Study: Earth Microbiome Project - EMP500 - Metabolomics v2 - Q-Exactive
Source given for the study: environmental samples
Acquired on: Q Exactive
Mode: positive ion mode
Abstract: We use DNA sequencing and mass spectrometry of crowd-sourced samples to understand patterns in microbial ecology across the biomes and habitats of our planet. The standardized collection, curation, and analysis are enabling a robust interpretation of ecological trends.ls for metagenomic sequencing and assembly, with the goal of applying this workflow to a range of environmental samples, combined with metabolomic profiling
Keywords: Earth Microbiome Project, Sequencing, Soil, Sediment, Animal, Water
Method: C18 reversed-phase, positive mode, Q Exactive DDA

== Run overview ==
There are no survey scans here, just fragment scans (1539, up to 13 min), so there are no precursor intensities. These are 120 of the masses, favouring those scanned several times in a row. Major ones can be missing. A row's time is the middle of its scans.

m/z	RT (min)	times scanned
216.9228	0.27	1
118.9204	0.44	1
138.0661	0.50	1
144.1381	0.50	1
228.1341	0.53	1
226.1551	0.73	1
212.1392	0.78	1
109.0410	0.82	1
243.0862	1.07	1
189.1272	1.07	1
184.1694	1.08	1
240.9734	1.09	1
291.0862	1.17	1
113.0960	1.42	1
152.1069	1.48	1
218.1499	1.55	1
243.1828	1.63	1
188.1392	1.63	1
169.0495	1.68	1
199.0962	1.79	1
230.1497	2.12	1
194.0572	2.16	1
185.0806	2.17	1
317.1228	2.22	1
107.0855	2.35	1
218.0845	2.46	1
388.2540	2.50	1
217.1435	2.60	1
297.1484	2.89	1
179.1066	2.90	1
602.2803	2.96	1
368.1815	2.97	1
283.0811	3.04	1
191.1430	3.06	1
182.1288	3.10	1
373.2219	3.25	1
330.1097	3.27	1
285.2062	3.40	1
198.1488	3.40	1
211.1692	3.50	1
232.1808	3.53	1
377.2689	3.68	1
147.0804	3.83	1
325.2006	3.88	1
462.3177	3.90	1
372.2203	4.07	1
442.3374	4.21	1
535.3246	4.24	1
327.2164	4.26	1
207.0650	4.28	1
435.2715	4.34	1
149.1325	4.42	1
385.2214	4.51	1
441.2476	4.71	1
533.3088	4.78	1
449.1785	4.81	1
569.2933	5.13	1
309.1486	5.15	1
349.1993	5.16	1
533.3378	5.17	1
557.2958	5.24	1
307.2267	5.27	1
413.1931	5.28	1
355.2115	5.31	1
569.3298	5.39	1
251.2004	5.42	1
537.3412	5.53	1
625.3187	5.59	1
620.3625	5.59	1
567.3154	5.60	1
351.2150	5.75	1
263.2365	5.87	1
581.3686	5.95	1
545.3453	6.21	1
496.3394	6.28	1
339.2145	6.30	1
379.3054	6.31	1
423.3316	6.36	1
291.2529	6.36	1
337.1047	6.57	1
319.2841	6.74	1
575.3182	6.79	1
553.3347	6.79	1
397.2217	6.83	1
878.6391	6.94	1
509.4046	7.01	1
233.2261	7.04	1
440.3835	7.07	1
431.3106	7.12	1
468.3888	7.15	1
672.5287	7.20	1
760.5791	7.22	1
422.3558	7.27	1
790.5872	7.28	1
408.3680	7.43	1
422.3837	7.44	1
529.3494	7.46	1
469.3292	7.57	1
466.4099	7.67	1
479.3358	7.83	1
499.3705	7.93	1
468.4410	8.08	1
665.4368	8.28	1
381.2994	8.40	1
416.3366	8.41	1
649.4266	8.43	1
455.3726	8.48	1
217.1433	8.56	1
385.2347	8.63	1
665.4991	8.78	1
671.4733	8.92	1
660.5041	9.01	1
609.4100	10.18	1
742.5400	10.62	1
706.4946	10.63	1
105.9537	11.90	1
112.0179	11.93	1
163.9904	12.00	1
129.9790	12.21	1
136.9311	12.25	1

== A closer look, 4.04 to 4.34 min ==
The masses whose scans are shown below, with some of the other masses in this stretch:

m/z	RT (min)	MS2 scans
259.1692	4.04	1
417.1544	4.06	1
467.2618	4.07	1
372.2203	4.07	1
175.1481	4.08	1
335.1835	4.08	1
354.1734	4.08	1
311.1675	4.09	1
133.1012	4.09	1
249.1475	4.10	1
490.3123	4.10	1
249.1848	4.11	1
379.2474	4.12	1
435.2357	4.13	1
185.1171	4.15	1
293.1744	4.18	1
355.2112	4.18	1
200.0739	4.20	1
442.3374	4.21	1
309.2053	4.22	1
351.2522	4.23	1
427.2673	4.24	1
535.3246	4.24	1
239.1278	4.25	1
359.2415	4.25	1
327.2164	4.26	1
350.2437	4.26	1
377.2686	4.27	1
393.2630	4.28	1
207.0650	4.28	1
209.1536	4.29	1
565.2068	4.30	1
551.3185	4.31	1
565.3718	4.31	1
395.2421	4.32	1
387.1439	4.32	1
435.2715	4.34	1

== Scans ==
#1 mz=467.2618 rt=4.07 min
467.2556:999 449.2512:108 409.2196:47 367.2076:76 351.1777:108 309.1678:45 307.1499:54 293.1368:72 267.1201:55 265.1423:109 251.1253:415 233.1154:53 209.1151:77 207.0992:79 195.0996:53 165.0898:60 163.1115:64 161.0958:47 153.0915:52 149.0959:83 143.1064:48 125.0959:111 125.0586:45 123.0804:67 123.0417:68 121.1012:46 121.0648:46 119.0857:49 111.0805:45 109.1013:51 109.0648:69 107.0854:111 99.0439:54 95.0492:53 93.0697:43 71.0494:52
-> Precursor loses H2O to 449.2512. Small ions: 163.1115 C11H15O+, 149.0959 C10H13O+, 143.1064 C8H15O2+, 125.0959 C8H13O+, 123.0804 C8H11O+, 121.1012 C9H13+, 121.0648 C8H9O+, 119.0857 C9H11+, 111.0805 C7H11O+, 109.1013 C8H13+, 109.0648 C7H9O+, 107.0854 C8H11+, 99.0439 C5H7O2+, 95.0492 C6H7O+, 93.0697 C7H9+, 71.0494 C4H7O+. No confident formula. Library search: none.

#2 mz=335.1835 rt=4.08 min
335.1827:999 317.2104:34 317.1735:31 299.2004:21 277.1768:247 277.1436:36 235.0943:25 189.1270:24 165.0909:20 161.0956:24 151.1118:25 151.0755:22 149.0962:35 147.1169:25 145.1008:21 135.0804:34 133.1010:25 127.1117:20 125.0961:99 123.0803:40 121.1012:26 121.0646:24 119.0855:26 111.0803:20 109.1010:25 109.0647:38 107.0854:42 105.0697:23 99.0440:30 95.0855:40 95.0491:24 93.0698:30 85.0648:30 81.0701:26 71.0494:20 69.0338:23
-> Ion formula probably C17H28NaO5+. Another ion of the same compound would help confirm this. (p = 0.60).
Assigned peaks: 335.1827 C17H28NaO5+ precursor | 277.1768 C15H26NaO3+ loss of C2H2O2 | 235.0943 C11H16NaO4+ loss of C6H12O | 189.1270 C13H17O+ | 165.0909 C10H13O2+ loss of C7H15NaO3 | 161.0956 C11H13O+ | 151.1118 C10H15O+ loss of C7H13NaO4 | 151.0755 C9H11O2+ loss of C8H17NaO3 | 149.0962 C10H13O+ loss of C7H15NaO4 | 147.1169 C11H15+ loss of C6H13NaO5 | 145.1008 C11H13+ | 135.0804 C9H11O+ | 133.1010 C10H13+ | 127.1117 C8H15O+ | 125.0961 C8H13O+ | 123.0803 C8H11O+ | 121.1012 C9H13+ | 121.0646 C8H9O+ | 119.0855 C9H11+ | 111.0803 C7H11O+ | 109.1010 C8H13+ | 109.0647 C7H9O+ | 107.0854 C8H11+ | 105.0697 C8H9+ | 99.0440 C5H7O2+ | 95.0855 C7H11+ | 95.0491 C6H7O+ | 93.0698 C7H9+ | 85.0648 C5H9O+ | 81.0701 C6H9+ | 71.0494 C4H7O+ | 69.0338 C4H5O+

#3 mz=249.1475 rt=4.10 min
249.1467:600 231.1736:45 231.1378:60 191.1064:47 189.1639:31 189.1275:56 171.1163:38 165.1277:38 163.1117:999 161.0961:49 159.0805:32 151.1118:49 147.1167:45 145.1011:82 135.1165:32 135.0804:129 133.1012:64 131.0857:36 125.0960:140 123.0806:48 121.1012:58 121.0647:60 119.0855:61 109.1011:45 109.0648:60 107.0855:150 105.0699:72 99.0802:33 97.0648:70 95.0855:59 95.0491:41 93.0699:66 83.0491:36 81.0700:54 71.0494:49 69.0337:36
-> Small ions: 163.1117 C11H15O+, 145.1011 C11H13+, 135.0804 C9H11O+, 133.1012 C10H13+, 125.0960 C8H13O+, 121.1012 C9H13+, 121.0647 C8H9O+, 119.0855 C9H11+, 109.0648 C7H9O+, 107.0855 C8H11+, 105.0699 C8H9+, 97.0648 C6H9O+, 95.0855 C7H11+, 93.0699 C7H9+, 81.0700 C6H9+. No confident formula. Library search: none.

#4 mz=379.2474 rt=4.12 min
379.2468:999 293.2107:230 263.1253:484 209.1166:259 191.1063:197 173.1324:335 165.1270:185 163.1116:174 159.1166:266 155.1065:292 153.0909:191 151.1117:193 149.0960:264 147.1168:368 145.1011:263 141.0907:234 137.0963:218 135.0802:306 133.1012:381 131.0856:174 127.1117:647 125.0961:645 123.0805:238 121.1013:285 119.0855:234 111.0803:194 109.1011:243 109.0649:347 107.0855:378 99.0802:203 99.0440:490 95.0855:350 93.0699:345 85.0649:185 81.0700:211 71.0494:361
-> Ion C22H35O5+, likely [M+H]+ of C22H34O5; structure open. (p = 0.77).
Assigned peaks: 379.2468 C22H35O5+ precursor | 293.2107 C18H29O3+ loss of C4H6O2 | 209.1166 C12H17O3+ loss of C10H18O2 | 191.1063 C12H15O2+ loss of C10H20O3 | 173.1324 C13H17+ | 165.1270 C11H17O+ | 163.1116 C11H15O+ | 159.1166 C12H15+ | 155.1065 C9H15O2+ | 153.0909 C9H13O2+ | 151.1117 C10H15O+ | 149.0960 C10H13O+ | 147.1168 C11H15+ | 145.1011 C11H13+ | 141.0907 C8H13O2+ | 137.0963 C9H13O+ | 135.0802 C9H11O+ | 133.1012 C10H13+ | 131.0856 C10H11+ | 127.1117 C8H15O+ | 125.0961 C8H13O+ | 123.0805 C8H11O+ | 121.1013 C9H13+ | 119.0855 C9H11+ | 111.0803 C7H11O+ | 109.1011 C8H13+ | 109.0649 C7H9O+ | 107.0855 C8H11+ | 99.0802 C6H11O+ | 99.0440 C5H7O2+ | 95.0855 C7H11+ | 93.0699 C7H9+ | 85.0649 C5H9O+ | 81.0700 C6H9+ | 71.0494 C4H7O+

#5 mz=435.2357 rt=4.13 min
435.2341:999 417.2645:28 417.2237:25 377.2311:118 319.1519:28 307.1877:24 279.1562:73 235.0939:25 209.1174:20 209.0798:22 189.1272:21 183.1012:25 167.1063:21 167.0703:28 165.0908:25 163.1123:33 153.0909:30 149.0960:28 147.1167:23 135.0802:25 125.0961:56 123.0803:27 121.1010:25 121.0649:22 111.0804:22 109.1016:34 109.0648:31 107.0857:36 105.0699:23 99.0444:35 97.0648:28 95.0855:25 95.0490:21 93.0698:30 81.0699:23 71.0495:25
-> Ion formula probably C22H36NaO7+. A better scan would help confirm this. (p = 0.65).
Assigned peaks: 435.2341 C22H36NaO7+ precursor | 417.2237 C22H34NaO6+ loss of H2O | 377.2311 C22H33O5+ | 319.1519 C16H24NaO5+ loss of C6H12O2 | 307.1877 C16H28NaO4+ loss of C6H8O3 | 279.1562 C14H24NaO4+ loss of C8H12O3 | 235.0939 C11H16NaO4+ | 209.1174 C12H17O3+ | 209.0798 C11H13O4+ | 189.1272 C13H17O+ | 183.1012 C10H15O3+ | 167.1063 C10H15O2+ | 167.0703 C9H11O3+ | 165.0908 C10H13O2+ | 163.1123 C11H15O+ | 153.0909 C9H13O2+ | 149.0960 C10H13O+ | 147.1167 C11H15+ | 135.0802 C9H11O+ | 125.0961 C8H13O+ | 123.0803 C8H11O+ | 121.1010 C9H13+ | 121.0649 C8H9O+ | 111.0804 C7H11O+ | 109.1016 C8H13+ | 109.0648 C7H9O+ | 107.0857 C8H11+ | 105.0699 C8H9+ | 99.0444 C5H7O2+ | 97.0648 C6H9O+ | 95.0855 C7H11+ | 95.0490 C6H7O+ | 93.0698 C7H9+ | 81.0699 C6H9+ | 71.0495 C4H7O+

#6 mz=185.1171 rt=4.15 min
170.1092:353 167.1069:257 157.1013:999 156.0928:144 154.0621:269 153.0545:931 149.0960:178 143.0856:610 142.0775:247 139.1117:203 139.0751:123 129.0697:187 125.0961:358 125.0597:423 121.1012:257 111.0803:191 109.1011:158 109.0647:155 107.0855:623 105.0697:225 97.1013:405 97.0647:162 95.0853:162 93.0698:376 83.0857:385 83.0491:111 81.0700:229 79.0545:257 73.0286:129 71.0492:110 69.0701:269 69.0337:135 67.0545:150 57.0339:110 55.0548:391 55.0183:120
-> Ion C10H17O3+, likely [M+H]+ of C10H16O3; structure open. (p = 0.77).
Assigned peaks: 167.1069 C10H15O2+ loss of H2O | 149.0960 C10H13O+ loss of 2 H2O | 139.1117 C9H15O+ loss of CH2O2 | 139.0751 C8H11O2+ loss of C2H6O | 125.0961 C8H13O+ loss of C2H4O2 | 125.0597 C7H9O2+ loss of C3H8O | 121.1012 C9H13+ loss of CH2O2 + H2O | 111.0803 C7H11O+ loss of C3H6O2 | 109.1011 C8H13+ loss of C2H4O3 | 109.0647 C7H9O+ loss of C3H8O2 | 107.0855 C8H11+ loss of C2H6O3 | 105.0697 C8H9+ | 97.1013 C7H13+ loss of C3H4O3 | 97.0647 C6H9O+ loss of C4H8O2 | 95.0853 C7H11+ loss of C3H6O3 | 93.0698 C7H9+ loss of C3H8O3 | 83.0857 C6H11+ loss of C4H6O3 | 83.0491 C5H7O+ loss of C5H10O2 | 81.0700 C6H9+ loss of C4H8O3 | 79.0545 C6H7+ loss of C4H10O3 | 73.0286 C3H5O2+ loss of C7H12O | 71.0492 C4H7O+ loss of C6H10O2 | 69.0701 C5H9+ loss of C5H8O3 | 69.0337 C4H5O+ loss of C6H12O2 | 67.0545 C5H7+ loss of C5H10O3 | 57.0339 C3H5O+ loss of C7H12O2 | 55.0548 C4H7+ loss of C6H10O3 | 55.0183 C3H3O+ loss of C7H14O2

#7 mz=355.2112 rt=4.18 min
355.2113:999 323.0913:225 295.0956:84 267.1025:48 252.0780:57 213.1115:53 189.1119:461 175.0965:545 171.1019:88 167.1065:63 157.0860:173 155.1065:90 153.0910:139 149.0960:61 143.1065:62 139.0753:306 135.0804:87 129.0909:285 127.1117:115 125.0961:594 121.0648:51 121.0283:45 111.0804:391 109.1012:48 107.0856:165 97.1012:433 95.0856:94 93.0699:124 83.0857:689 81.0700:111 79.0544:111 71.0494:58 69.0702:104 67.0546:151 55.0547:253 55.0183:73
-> Ion formula probably C19H31O6+. (p = 0.88).
Assigned peaks: 355.2113 C19H31O6+ precursor | 213.1115 C11H17O4+ loss of C8H14O2 | 189.1119 C9H17O4+ loss of C10H14O2 | 175.0965 C8H15O4+ loss of C11H16O2 | 171.1019 C9H15O3+ loss of C10H16O3 | 167.1065 C10H15O2+ loss of C9H16O4 | 157.0860 C8H13O3+ loss of C11H18O3 | 155.1065 C9H15O2+ | 153.0910 C9H13O2+ | 149.0960 C10H13O+ | 143.1065 C8H15O2+ | 139.0753 C8H11O2+ | 135.0804 C9H11O+ | 129.0909 C7H13O2+ | 127.1117 C8H15O+ | 125.0961 C8H13O+ | 121.0648 C8H9O+ | 121.0283 C7H5O2+ | 111.0804 C7H11O+ | 109.1012 C8H13+ | 107.0856 C8H11+ | 97.1012 C7H13+ | 95.0856 C7H11+ | 93.0699 C7H9+ | 83.0857 C6H11+ | 81.0700 C6H9+ | 79.0544 C6H7+ | 71.0494 C4H7O+ | 69.0702 C5H9+ | 67.0546 C5H7+ | 55.0547 C4H7+ | 55.0183 C3H3O+

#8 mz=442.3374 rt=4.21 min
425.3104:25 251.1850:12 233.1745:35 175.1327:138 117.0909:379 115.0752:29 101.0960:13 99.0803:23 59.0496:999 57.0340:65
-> Likely PPG (7), CC(O)COC(C)COC(C)COC(C)COC(C)COC(C)COC(C)CO (C21H44O8, [M+NH4]+). (p = 0.86). Class: Organooxygen compounds.
Structure candidates for C21H44O8 [M+NH4]+, most likely first: PPG (7), CC(O)COC(C)COC(C)COC(C)COC(C)COC(C)COC(C)CO 86% | CC(O)COCC(C)OCC(C)OCC(C)OCC(C)OCC(C)OCC(C)O 3% | something else 11%
Assigned peaks: 175.1327 C9H19O3+ | 117.0909 C6H13O2+ | 59.0496 C3H7O+ | 57.0340 C3H5O+

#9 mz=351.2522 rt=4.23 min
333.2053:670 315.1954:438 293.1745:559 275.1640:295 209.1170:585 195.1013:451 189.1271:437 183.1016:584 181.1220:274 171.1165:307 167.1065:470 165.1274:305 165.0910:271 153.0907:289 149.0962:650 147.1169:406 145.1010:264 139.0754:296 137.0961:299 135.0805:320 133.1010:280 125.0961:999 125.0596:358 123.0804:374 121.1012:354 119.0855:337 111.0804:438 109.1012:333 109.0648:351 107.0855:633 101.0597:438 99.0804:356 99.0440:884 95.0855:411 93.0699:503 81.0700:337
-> Ion formula probably C21H35O4+. (p = 0.80).
Assigned peaks: 293.1745 C17H25O4+ loss of C4H10 | 209.1170 C12H17O3+ loss of C9H18O | 195.1013 C11H15O3+ loss of C10H20O | 189.1271 C13H17O+ loss of C8H18O3 | 183.1016 C10H15O3+ loss of C11H20O | 181.1220 C11H17O2+ loss of C10H18O2 | 171.1165 C13H15+ | 167.1065 C10H15O2+ loss of C11H20O2 | 165.1274 C11H17O+ loss of C10H18O3 | 165.0910 C10H13O2+ loss of C11H22O2 | 153.0907 C9H13O2+ loss of C12H22O2 | 149.0962 C10H13O+ | 147.1169 C11H15+ | 145.1010 C11H13+ | 139.0754 C8H11O2+ | 137.0961 C9H13O+ | 135.0805 C9H11O+ | 133.1010 C10H13+ | 125.0961 C8H13O+ | 125.0596 C7H9O2+ | 123.0804 C8H11O+ | 121.1012 C9H13+ | 119.0855 C9H11+ | 111.0804 C7H11O+ | 109.1012 C8H13+ | 109.0648 C7H9O+ | 107.0855 C8H11+ | 101.0597 C5H9O2+ | 99.0804 C6H11O+ | 99.0440 C5H7O2+ | 95.0855 C7H11+ | 93.0699 C7H9+ | 81.0700 C6H9+

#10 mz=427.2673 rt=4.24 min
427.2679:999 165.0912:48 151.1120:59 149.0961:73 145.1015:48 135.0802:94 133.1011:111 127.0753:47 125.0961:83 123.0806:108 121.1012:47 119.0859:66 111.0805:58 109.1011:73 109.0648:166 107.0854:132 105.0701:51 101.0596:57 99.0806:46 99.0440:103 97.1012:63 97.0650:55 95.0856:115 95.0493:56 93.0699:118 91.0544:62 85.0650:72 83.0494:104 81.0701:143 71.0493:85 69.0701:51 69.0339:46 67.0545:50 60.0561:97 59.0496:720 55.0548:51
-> Small ions: 165.0912 C10H13O2+, 151.1120 C10H15O+, 149.0961 C10H13O+, 145.1015 C11H13+, 135.0802 C9H11O+, 133.1011 C10H13+, 127.0753 C7H11O2+, 125.0961 C8H13O+, 123.0806 C8H11O+, 121.1012 C9H13+, 119.0859 C9H11+, 111.0805 C7H11O+, 109.1011 C8H13+, 109.0648 C7H9O+, 107.0854 C8H11+, 105.0701 C8H9+, 101.0596 C5H9O2+, 99.0806 C6H11O+, 99.0440 C5H7O2+, 97.1012 C7H13+, 97.0650 C6H9O+, 95.0856 C7H11+, 95.0493 C6H7O+, 93.0699 C7H9+, 91.0544 C7H7+, 85.0650 C5H9O+, 83.0494 C5H7O+, 81.0701 C6H9+, 71.0493 C4H7O+, 69.0701 C5H9+, 69.0339 C4H5O+, 67.0545 C5H7+, 59.0496 C3H7O+. No confident formula. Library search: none. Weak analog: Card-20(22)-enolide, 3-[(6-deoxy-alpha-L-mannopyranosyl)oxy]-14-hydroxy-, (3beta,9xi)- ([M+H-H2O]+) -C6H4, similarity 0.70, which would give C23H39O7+.

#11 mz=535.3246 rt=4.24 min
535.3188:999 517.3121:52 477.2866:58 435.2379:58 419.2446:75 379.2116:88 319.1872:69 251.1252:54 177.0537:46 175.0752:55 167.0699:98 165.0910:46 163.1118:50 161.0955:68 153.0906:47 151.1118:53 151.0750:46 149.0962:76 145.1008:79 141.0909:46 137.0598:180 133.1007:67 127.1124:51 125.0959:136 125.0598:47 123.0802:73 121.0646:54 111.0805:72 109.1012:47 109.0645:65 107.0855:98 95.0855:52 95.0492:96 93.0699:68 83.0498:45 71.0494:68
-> Small ions: 165.0910 C10H13O2+, 163.1118 C11H15O+, 151.1118 C10H15O+, 149.0962 C10H13O+, 145.1008 C11H13+, 141.0909 C8H13O2+, 137.0598 C8H9O2+, 133.1007 C10H13+, 125.0959 C8H13O+, 125.0598 C7H9O2+, 123.0802 C8H11O+, 121.0646 C8H9O+, 111.0805 C7H11O+, 109.1012 C8H13+, 109.0645 C7H9O+, 107.0855 C8H11+, 95.0855 C7H11+, 95.0492 C6H7O+, 93.0699 C7H9+, 71.0494 C4H7O+. No confident formula. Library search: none.

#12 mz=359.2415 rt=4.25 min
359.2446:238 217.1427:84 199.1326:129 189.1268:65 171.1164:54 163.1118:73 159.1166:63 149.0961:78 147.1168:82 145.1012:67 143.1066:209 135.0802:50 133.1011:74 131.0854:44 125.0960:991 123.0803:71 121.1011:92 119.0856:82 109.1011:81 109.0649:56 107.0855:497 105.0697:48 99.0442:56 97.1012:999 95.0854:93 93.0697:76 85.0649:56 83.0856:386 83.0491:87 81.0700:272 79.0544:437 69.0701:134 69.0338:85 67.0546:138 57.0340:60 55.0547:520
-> Ion formula probably C19H35O6+. Another ion of the same compound would help confirm this. (p = 0.89).
Assigned peaks: 359.2446 C19H35O6+ precursor | 217.1427 C11H21O4+ loss of C8H14O2 | 199.1326 C11H19O3+ loss of C8H16O3 | 189.1268 C13H17O+ | 171.1164 C13H15+ | 163.1118 C11H15O+ | 159.1166 C12H15+ | 149.0961 C10H13O+ | 147.1168 C11H15+ | 145.1012 C11H13+ | 143.1066 C8H15O2+ | 135.0802 C9H11O+ | 133.1011 C10H13+ | 131.0854 C10H11+ | 125.0960 C8H13O+ | 123.0803 C8H11O+ | 121.1011 C9H13+ | 119.0856 C9H11+ | 109.1011 C8H13+ | 109.0649 C7H9O+ | 107.0855 C8H11+ | 105.0697 C8H9+ | 99.0442 C5H7O2+ | 97.1012 C7H13+ | 95.0854 C7H11+ | 93.0697 C7H9+ | 85.0649 C5H9O+ | 83.0856 C6H11+ | 83.0491 C5H7O+ | 81.0700 C6H9+ | 79.0544 C6H7+ | 69.0701 C5H9+ | 69.0338 C4H5O+ | 67.0546 C5H7+ | 57.0340 C3H5O+ | 55.0547 C4H7+

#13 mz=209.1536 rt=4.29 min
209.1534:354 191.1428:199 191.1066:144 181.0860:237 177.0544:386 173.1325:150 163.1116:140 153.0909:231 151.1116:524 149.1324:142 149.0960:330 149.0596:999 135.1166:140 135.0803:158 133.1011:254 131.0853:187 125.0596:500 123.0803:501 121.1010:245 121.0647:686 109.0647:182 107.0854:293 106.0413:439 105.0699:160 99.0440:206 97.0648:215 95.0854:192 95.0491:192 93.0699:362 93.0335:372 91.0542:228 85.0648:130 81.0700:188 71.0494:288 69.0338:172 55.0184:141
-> Ion formula C13H21O2+; adduct and structure open. (p = 1.00).
Assigned peaks: 209.1534 C13H21O2+ precursor | 191.1428 C13H19O+ loss of H2O | 173.1325 C13H17+ loss of 2 H2O | 163.1116 C11H15O+ loss of C2H6O | 153.0909 C9H13O2+ loss of C4H8 | 151.1116 C10H15O+ loss of C3H6O | 149.1324 C11H17+ loss of C2H4O2 | 149.0960 C10H13O+ loss of C3H8O | 135.1166 C10H15+ loss of C3H6O2 | 135.0803 C9H11O+ loss of C4H10O | 133.1011 C10H13+ loss of C3H8O2 | 131.0853 C10H11+ | 125.0596 C7H9O2+ loss of C6H12 | 123.0803 C8H11O+ loss of C5H10O | 121.1010 C9H13+ loss of C4H8O2 | 121.0647 C8H9O+ loss of C5H12O | 109.0647 C7H9O+ loss of C6H12O | 107.0854 C8H11+ loss of C5H10O2 | 106.0413 C7H6O+• | 105.0699 C8H9+ loss of C5H12O2 | 99.0440 C5H7O2+ loss of C8H14 | 97.0648 C6H9O+ loss of C7H12O | 95.0854 C7H11+ loss of C6H10O2 | 95.0491 C6H7O+ loss of C7H14O | 93.0699 C7H9+ loss of C6H12O2 | 93.0335 C6H5O+ loss of C7H16O | 91.0542 C7H7+ loss of C6H14O2 | 85.0648 C5H9O+ loss of C8H12O | 81.0700 C6H9+ loss of C7H12O2 | 71.0494 C4H7O+ loss of C9H14O | 69.0338 C4H5O+ loss of C9H16O | 55.0184 C3H3O+ loss of C10H18O

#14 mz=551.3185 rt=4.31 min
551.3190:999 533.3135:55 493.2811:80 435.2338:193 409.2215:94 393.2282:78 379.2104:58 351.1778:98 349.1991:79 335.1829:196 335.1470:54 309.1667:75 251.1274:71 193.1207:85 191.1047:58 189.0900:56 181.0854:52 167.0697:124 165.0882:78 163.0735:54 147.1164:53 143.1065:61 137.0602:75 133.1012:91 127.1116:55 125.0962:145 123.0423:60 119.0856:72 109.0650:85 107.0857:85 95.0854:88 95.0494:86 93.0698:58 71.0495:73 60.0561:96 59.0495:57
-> Ion formula probably C28H48NaO9+. A better scan would help confirm this. (p = 0.72).
Assigned peaks: 551.3190 C28H48NaO9+ precursor | 435.2338 C22H36NaO7+ loss of C6H12O2 | 409.2215 C22H33O7+ | 393.2282 C22H33O6+ | 379.2104 C21H31O6+ | 351.1778 C17H28NaO6+ | 349.1991 C18H30NaO5+ | 335.1829 C17H28NaO5+ | 335.1470 C16H24NaO6+ | 309.1667 C15H26NaO5+ | 251.1274 C14H19O4+ | 193.1207 C10H18NaO2+ | 191.1047 C10H16NaO2+ | 189.0900 C12H13O2+ | 181.0854 C10H13O3+ | 167.0697 C9H11O3+ | 165.0882 C8H14NaO2+ | 163.0735 C8H12NaO2+ | 147.1164 C11H15+ | 143.1065 C8H15O2+ | 137.0602 C8H9O2+ | 133.1012 C10H13+ | 127.1116 C8H15O+ | 125.0962 C8H13O+ | 123.0423 C5H8NaO2+ | 119.0856 C9H11+ | 109.0650 C7H9O+ | 107.0857 C8H11+ | 95.0854 C7H11+ | 95.0494 C6H7O+ | 93.0698 C7H9+ | 71.0495 C4H7O+ | 59.0495 C3H7O+

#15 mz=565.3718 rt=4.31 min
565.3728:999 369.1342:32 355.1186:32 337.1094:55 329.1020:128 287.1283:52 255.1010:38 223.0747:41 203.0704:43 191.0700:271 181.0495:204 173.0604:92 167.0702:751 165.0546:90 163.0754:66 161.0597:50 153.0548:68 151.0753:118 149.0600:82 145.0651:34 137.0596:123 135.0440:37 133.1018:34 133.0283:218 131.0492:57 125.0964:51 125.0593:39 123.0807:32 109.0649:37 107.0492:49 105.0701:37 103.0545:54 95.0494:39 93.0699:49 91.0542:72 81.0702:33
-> Small ions: 167.0702 C9H11O3+, 153.0548 C8H9O3+, 125.0964 C8H13O+, 125.0593 C7H9O2+, 107.0492 C7H7O+, 103.0545 C8H7+, 95.0494 C6H7O+, 93.0699 C7H9+, 91.0542 C7H7+. Formula candidates: C32H53O8+, score 0.17. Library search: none.

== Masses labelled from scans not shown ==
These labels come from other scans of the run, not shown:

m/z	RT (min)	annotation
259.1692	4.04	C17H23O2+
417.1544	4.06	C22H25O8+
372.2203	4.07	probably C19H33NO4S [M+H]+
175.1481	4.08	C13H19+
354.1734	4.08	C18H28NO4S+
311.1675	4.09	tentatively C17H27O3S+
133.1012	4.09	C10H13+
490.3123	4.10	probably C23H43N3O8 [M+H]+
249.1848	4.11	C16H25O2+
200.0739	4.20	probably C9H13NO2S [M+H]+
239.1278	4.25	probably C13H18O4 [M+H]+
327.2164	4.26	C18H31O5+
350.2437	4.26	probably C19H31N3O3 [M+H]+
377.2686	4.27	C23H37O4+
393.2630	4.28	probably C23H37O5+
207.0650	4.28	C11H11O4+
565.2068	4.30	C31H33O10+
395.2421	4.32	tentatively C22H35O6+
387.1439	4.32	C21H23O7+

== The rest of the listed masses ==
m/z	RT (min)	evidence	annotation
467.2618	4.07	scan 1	unknown
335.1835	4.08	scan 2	tentatively C17H28NaO5+
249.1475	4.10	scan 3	unknown
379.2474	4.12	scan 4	probably C22H34O5 [M+H]+
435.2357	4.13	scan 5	tentatively C22H36NaO7+
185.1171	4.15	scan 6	probably C10H16O3 [M+H]+
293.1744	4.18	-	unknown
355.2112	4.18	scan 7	tentatively C19H31O6+
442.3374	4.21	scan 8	likely PPG (7), C21H44O8 [M+NH4]+, usually a lab contaminant
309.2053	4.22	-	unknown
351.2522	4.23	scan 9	tentatively C21H35O4+
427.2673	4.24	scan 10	unknown
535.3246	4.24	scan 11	unknown
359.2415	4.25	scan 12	tentatively C19H35O6+
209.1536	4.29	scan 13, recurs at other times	C13H21O2+ (perhaps background, or a peak's tail)
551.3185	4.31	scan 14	tentatively C28H48NaO9+
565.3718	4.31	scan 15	unknown
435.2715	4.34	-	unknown